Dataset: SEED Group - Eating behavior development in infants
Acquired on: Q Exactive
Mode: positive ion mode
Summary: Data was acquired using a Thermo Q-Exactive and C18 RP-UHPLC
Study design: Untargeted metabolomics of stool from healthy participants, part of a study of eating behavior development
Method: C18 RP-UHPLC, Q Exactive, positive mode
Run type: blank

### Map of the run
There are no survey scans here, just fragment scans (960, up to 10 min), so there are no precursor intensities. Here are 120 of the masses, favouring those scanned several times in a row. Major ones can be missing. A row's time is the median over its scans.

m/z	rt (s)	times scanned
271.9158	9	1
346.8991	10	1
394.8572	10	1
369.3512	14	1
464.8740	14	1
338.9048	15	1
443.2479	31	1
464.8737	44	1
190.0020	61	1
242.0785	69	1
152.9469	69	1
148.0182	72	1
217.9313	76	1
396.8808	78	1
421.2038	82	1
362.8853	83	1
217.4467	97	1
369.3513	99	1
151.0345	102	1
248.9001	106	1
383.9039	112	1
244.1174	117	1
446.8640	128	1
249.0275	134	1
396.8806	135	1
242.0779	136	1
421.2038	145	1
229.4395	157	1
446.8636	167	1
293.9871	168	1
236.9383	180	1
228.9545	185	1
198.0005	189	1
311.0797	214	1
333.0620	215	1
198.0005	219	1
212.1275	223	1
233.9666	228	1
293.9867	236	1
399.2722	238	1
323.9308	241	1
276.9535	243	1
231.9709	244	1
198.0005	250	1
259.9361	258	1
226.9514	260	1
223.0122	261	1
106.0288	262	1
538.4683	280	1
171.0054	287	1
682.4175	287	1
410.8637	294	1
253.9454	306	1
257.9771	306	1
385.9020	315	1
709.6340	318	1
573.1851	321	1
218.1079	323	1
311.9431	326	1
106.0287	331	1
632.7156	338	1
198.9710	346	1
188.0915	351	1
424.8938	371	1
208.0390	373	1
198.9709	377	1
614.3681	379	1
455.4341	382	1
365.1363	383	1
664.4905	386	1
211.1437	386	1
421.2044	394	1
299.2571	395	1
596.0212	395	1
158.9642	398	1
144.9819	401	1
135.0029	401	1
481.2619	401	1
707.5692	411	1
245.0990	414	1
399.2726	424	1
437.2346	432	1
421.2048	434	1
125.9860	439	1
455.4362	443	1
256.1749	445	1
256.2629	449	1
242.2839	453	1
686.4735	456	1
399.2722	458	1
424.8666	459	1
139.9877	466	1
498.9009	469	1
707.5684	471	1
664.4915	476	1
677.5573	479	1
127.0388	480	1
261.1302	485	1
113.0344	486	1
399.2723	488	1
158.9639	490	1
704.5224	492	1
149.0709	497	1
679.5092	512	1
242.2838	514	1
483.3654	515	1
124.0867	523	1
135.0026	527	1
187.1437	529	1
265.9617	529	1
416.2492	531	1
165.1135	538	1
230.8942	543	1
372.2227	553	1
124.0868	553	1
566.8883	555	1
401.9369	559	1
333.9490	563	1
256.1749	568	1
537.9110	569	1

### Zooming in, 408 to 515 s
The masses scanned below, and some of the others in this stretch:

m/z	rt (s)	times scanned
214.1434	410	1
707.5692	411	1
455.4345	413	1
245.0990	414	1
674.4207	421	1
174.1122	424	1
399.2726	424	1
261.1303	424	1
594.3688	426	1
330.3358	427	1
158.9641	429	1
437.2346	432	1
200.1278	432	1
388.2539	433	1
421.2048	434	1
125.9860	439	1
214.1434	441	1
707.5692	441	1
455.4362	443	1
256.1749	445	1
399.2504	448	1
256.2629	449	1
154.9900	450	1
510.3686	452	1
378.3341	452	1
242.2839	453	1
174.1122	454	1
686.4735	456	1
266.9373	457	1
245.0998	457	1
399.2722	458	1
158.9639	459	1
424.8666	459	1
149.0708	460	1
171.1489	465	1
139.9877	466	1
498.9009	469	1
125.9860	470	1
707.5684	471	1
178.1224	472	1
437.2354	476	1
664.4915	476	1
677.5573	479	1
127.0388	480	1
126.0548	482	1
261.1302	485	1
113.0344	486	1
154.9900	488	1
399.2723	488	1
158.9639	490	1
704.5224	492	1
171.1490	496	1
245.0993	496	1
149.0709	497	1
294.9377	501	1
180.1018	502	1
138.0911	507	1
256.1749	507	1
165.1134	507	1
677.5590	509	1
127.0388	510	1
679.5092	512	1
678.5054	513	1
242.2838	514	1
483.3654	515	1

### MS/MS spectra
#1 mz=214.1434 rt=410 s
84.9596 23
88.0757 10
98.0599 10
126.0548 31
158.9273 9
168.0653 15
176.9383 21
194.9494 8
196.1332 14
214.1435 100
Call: Ion formula C11H20NO3+; adduct and structure open.
Fragment ions: 214.1435 = C11H20NO3+ precursor | 196.1332 = C11H18NO2+ | 126.0548 = C6H8NO2+ | 98.0599 = C5H8NO+ | 88.0757 = C4H10NO+

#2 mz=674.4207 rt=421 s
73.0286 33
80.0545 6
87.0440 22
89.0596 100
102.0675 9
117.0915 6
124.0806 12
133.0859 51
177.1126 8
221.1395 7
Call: Small ions: 133.0859 C6H13O3+, 117.0915 C6H13O2+, 89.0596 C4H9O2+, 87.0440 C4H7O2+, 73.0286 C3H5O2+.

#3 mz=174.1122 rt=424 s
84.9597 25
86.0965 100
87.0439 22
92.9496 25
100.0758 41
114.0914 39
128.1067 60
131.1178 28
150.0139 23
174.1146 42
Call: Likely formula C8H15NO3 ([M+H]+, ion C8H16NO3+).
Ranked candidates for C8H15NO3 [M+H]+: N-acetyl-l-leucine, CC(=O)NC(CC(C)C)C(=O)O 21% | N-Acetyl-allo-isoleucine, CCC(C)C(NC(C)=O)C(=O)O 4% | none of these 75%
Fragment ions: 128.1067 = C7H14NO+ | 114.0914 = C6H12NO+ | 100.0758 = C5H10NO+ | 87.0439 = C4H7O2+ | 86.0965 = C5H12N+

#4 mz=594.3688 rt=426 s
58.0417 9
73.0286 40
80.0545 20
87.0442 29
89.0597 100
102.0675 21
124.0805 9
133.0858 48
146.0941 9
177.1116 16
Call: Tentative composition C25H56NO14+.
Ranked candidates for C25H52O14 [M+NH4]+: OCCOCCOCCOCCOCCOCCOCOCCOCCOCCOCCOCCOCCO (in silico) 11% | none of these 89%
Fragment ions: 177.1116 = C8H17O4+ | 133.0858 = C6H13O3+ | 89.0597 = C4H9O2+ | 87.0442 = C4H7O2+ | 73.0286 = C3H5O2+

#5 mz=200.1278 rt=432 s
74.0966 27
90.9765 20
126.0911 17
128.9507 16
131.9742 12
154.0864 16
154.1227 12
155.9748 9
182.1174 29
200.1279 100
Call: Ion formula C10H18NO3+; adduct and structure open.
Fragment ions: 200.1279 = C10H18NO3+ precursor | 182.1174 = C10H16NO2+ | 154.1227 = C9H16NO+ | 154.0864 = C8H12NO2+ | 126.0911 = C7H12NO+ | 74.0966 = C4H12N+

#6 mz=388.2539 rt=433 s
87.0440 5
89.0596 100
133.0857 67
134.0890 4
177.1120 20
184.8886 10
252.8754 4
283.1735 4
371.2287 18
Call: C16H34O9, seen as [M+NH4]+; assigned to Octaethylene glycol, OCCOCCOCCOCCOCCOCCOCCOCCO. Likely class: Organooxygen compounds.
Ranked candidates for C16H34O9 [M+NH4]+: Octaethylene glycol, OCCOCCOCCOCCOCCOCCOCCOCCO 91% | none of these 9%
Fragment ions: 371.2287 = C16H35O9+ | 177.1120 = C8H17O4+ (piece *CCOCCOCCOCCO) | 133.0857 = C6H13O3+ (piece *CCOCCOCCO) | 89.0596 = C4H9O2+ (piece *CCOCCO) | 87.0440 = C4H7O2+

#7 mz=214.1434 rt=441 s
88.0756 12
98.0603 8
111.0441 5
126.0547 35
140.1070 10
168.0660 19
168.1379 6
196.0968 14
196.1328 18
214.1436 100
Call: Ion formula C11H20NO3+; adduct and structure open.
Fragment ions: 214.1436 = C11H20NO3+ precursor | 196.1328 = C11H18NO2+ | 168.1379 = C10H18NO+ | 140.1070 = C8H14NO+ | 126.0547 = C6H8NO2+ | 111.0441 = C6H7O2+ | 98.0603 = C5H8NO+ | 88.0756 = C4H10NO+

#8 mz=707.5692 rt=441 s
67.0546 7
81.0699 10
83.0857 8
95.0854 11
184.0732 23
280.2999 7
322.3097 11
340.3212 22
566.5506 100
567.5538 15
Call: Ion formula C38H80N2O7P+; adduct and structure open. Likely class: Organic phosphoric acids and derivatives.
Fragment ions: 566.5506 = C36H72NO3+ | 340.3212 = C21H42NO2+ | 322.3097 = C21H40NO+ | 280.2999 = C19H38N+ | 184.0732 = C5H15NO4P+ | 95.0854 = C7H11+ | 83.0857 = C6H11+ | 81.0699 = C6H9+ | 67.0546 = C5H7+

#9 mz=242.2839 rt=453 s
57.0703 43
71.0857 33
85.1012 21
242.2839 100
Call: Ion formula C16H36N+; adduct and structure open. Likely class: Organonitrogen compounds.
Fragment ions: 242.2839 = C16H36N+ precursor | 85.1012 = C6H13+ | 71.0857 = C5H11+ | 57.0703 = C4H9+

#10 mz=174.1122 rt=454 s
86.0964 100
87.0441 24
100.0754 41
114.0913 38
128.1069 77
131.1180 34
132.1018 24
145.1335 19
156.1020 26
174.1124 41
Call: Likely formula C8H15NO3 ([M+H]+, ion C8H16NO3+). Likely class: Carboxylic acids and derivatives.
Ranked candidates for C8H15NO3 [M+H]+: N-acetyl-l-leucine, CC(=O)NC(CC(C)C)C(=O)O 30% | N-Acetyl-allo-isoleucine, CCC(C)C(NC(C)=O)C(=O)O 7% | N-acetyl-d-norleucine, CCCCC(NC(C)=O)C(=O)O 4% | none of these 59%
Fragment ions: 174.1124 = C8H16NO3+ precursor | 156.1020 = C8H14NO2+ | 132.1018 = C6H14NO2+ | 128.1069 = C7H14NO+ | 114.0913 = C6H12NO+ | 100.0754 = C5H10NO+ | 87.0441 = C4H7O2+ | 86.0964 = C5H12N+

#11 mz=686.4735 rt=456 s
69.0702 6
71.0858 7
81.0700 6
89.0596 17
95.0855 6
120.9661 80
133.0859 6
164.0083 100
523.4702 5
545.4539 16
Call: Likely formula C35H70NO8P ([M+Na]+, ion C35H70NNaO8P+). Likely class: Glycerophospholipids.
Fragment ions: 545.4539 = C33H62NaO4+ | 164.0083 = C2H8NNaO4P+ | 95.0855 = C7H11+ | 81.0700 = C6H9+ | 71.0858 = C5H11+ | 69.0702 = C5H9+

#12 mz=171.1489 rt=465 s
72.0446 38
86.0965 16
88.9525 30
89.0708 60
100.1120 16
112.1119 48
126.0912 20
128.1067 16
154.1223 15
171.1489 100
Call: Likely formula C9H18N2O ([M+H]+, ion C9H19N2O+).
Ranked candidates for C9H18N2O [M+H]+: 3-(cyclohexylamino)propanamide, NC(=O)CCNC1CCCCC1 27% | none of these 73%
Fragment ions: 171.1489 = C9H19N2O+ precursor | 154.1223 = C9H16NO+ | 128.1067 = C7H14NO+ | 126.0912 = C7H12NO+ | 112.1119 = C7H14N+ | 100.1120 = C6H14N+ | 89.0708 = C3H9N2O+ | 86.0965 = C5H12N+ | 72.0446 = C3H6NO+

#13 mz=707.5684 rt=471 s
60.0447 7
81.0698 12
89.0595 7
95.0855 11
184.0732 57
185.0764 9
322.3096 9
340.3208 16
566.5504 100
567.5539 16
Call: Ion formula C38H80N2O7P+; adduct and structure open.
Fragment ions: 566.5504 = C36H72NO3+ | 340.3208 = C21H42NO2+ | 322.3096 = C21H40NO+ | 184.0732 = C5H15NO4P+ | 95.0855 = C7H11+ | 81.0698 = C6H9+ | 60.0447 = C2H6NO+

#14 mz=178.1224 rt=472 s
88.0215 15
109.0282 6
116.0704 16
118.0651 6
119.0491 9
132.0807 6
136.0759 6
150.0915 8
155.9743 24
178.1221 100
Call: Tentative composition C11H16NO+.

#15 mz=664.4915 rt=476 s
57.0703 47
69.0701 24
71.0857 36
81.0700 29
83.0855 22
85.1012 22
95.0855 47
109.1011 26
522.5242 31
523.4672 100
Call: Ion formula C35H71NO8P+; adduct and structure open. Likely class: Glycerophospholipids.
Fragment ions: 522.5242 = C34H68NO2+ | 109.1011 = C8H13+ | 95.0855 = C7H11+ | 85.1012 = C6H13+ | 83.0855 = C6H11+ | 81.0700 = C6H9+ | 71.0857 = C5H11+ | 69.0701 = C5H9+ | 57.0703 = C4H9+

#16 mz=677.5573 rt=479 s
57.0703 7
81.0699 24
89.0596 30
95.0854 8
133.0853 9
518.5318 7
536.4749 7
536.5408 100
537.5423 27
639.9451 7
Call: Probably PE-Cer 35:0;O2, C37H77N2O6P, as [M+H]+.
Fragment ions: 536.5408 = C35H70NO2+ | 518.5318 = C35H68NO+ | 95.0854 = C7H11+ | 81.0699 = C6H9+ | 57.0703 = C4H9+

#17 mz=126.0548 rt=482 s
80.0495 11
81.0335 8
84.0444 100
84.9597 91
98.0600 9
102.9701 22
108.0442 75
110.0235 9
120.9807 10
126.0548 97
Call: Likely formula C6H7NO2 ([M+H]+, ion C6H8NO2+). Likely class: Phenols.
Ranked candidates for C6H7NO2 [M+H]+: 4-aminobenzene-1,3-diol, Nc1ccc(O)cc1O 12% | 4-Aminocatechol, Nc1ccc(O)c(O)c1 12% | 3-aminobenzene-1,2-diol, Nc1cccc(O)c1O 7% | 2-aminobenzene-1,3-diol, Nc1c(O)cccc1O 5% | aminohydroquinone, Nc1cc(O)ccc1O 4% | none of these 60%
Fragment ions: 126.0548 = C6H8NO2+ precursor | 110.0235 = C5H4NO2+ | 108.0442 = C6H6NO+ | 98.0600 = C5H8NO+ | 84.0444 = C4H6NO+ | 81.0335 = C5H5O+ | 80.0495 = C5H6N+

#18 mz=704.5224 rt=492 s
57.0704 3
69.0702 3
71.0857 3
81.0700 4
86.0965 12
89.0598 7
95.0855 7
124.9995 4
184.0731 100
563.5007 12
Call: Ion formula C38H75NO8P+; adduct and structure open. Likely class: Glycerophospholipids.
Fragment ions: 563.5007 = C36H67O4+ | 184.0731 = C5H15NO4P+ | 124.9995 = C2H6O4P+ | 95.0855 = C7H11+ | 86.0965 = C5H12N+

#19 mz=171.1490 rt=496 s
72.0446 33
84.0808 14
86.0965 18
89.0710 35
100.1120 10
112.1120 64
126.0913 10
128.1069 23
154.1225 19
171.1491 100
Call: Likely formula C9H18N2O ([M+H]+, ion C9H19N2O+).
Fragment ions: 171.1491 = C9H19N2O+ precursor | 154.1225 = C9H16NO+ | 128.1069 = C7H14NO+ | 126.0913 = C7H12NO+ | 112.1120 = C7H14N+ | 100.1120 = C6H14N+ | 89.0710 = C3H9N2O+ | 86.0965 = C5H12N+ | 84.0808 = C5H10N+ | 72.0446 = C3H6NO+

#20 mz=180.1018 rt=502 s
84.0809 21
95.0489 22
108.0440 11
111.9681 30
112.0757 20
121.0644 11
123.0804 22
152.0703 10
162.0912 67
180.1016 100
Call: Ion formula C10H14NO2+; adduct and structure open.
Fragment ions: 180.1016 = C10H14NO2+ precursor | 162.0912 = C10H12NO+ | 152.0703 = C8H10NO2+ | 123.0804 = C8H11O+ | 121.0644 = C8H9O+ | 112.0757 = C6H10NO+ | 108.0440 = C6H6NO+ | 95.0489 = C6H7O+ | 84.0809 = C5H10N+

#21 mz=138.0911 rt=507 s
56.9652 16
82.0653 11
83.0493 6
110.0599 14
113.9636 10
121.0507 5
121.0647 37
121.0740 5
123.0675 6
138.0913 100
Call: Ion formula C8H12NO+; adduct and structure open.
Ranked candidates for C8H11NO [M+H]+: Tyramine, NCCc1ccc(O)cc1 10% | 4-(1-Aminoethyl)phenol, CC(N)c1ccc(O)cc1 8% | 4-Methoxybenzylamine, COc1ccc(CN)cc1 3% | none of these 79%
Fragment ions: 138.0913 = C8H12NO+ precursor | 121.0647 = C8H9O+ | 110.0599 = C6H8NO+ | 83.0493 = C5H7O+ | 82.0653 = C5H8N+

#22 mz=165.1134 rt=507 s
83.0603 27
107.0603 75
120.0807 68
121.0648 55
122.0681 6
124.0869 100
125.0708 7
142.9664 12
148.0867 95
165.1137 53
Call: Ion formula C8H13N4+; adduct and structure open.
Fragment ions: 165.1137 = C8H13N4+ precursor | 148.0867 = C8H10N3+ | 124.0869 = C6H10N3+ | 107.0603 = C6H7N2+ | 83.0603 = C4H7N2+

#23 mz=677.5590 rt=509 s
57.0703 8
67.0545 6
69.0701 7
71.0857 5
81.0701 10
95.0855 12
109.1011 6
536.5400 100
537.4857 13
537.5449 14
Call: Likely formula C37H77N2O6P ([M+H]+, ion C37H78N2O6P+). Likely class: Organic phosphoric acids and derivatives.
Fragment ions: 536.5400 = C35H70NO2+ | 109.1011 = C8H13+ | 95.0855 = C7H11+ | 81.0701 = C6H9+ | 71.0857 = C5H11+ | 69.0701 = C5H9+ | 67.0545 = C5H7+ | 57.0703 = C4H9+

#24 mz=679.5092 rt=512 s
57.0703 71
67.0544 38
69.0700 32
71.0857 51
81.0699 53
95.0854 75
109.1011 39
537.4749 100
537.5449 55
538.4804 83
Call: Tentative composition C36H73NO8P+. Likely class: Glycerophospholipids. What was isolated is the M+1 isotope of that ion.

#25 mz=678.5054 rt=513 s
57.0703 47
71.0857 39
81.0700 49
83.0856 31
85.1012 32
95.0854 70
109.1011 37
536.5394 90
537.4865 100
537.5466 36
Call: [M+H]+ of PE 31:0, C36H72NO8P (rule-based lipid annotation).
Fragment ions: 537.4865 = C34H65O4+ | 536.5394 = C35H70NO2+ | 109.1011 = C8H13+ | 95.0854 = C7H11+ | 85.1012 = C6H13+ | 83.0856 = C6H11+ | 81.0700 = C6H9+ | 71.0857 = C5H11+ | 57.0703 = C4H9+

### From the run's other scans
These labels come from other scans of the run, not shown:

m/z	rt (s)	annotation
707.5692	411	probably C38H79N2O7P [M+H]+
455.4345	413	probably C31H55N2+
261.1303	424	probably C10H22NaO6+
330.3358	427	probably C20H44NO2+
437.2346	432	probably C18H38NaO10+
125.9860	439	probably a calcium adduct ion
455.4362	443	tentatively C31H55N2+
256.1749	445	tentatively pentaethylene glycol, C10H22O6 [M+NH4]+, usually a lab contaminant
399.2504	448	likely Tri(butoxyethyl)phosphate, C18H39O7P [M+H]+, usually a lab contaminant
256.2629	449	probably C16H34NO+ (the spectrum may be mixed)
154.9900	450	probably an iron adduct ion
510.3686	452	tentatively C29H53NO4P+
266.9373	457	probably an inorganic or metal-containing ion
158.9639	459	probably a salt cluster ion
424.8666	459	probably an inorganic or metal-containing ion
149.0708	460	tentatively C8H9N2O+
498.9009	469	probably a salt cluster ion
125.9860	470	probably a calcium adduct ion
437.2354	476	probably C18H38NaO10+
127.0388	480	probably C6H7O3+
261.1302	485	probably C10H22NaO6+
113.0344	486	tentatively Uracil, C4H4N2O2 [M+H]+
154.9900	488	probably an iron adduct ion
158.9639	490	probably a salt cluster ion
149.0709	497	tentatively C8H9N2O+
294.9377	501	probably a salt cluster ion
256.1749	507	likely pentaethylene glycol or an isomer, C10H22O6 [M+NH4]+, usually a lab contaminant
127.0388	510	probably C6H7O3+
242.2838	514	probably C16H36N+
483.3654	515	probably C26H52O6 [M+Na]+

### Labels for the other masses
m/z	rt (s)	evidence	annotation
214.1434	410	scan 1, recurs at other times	C11H20NO3+ (perhaps background, or a peak's tail)
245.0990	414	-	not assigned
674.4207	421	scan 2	not assigned
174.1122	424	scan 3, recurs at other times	probably C8H15NO3 [M+H]+ (perhaps background, or a peak's tail)
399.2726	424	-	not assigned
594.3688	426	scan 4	tentatively C25H56NO14+
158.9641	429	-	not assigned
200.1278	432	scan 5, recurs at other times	C10H18NO3+ (perhaps background, or a peak's tail)
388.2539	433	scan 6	Octaethylene glycol, C16H34O9 [M+NH4]+, usually a lab contaminant
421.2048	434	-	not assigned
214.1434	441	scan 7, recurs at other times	C11H20NO3+ (perhaps background, or a peak's tail)
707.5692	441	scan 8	C38H80N2O7P+
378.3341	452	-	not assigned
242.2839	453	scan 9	C16H36N+
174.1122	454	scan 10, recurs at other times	probably C8H15NO3 [M+H]+ (perhaps background, or a peak's tail)
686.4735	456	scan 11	probably C35H70NO8P [M+Na]+
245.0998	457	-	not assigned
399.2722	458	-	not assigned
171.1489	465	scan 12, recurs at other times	probably C9H18N2O [M+H]+ (perhaps background, or a peak's tail)
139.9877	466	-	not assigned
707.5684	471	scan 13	C38H80N2O7P+
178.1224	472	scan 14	tentatively C11H16NO+
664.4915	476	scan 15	C35H71NO8P+
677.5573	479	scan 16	likely PE-Cer 35:0;O2, C37H77N2O6P [M+H]+
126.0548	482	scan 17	probably C6H7NO2 [M+H]+
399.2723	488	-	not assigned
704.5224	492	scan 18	C38H75NO8P+
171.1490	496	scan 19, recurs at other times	probably C9H18N2O [M+H]+ (perhaps background, or a peak's tail)
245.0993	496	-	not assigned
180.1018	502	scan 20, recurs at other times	C10H14NO2+ (perhaps background, or a peak's tail)
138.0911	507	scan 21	C8H12NO+
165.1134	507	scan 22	C8H13N4+
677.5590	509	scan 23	probably C37H77N2O6P [M+H]+
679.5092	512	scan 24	perhaps an isotope peak of C36H73NO8P+
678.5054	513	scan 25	PE 31:0, C36H72NO8P [M+H]+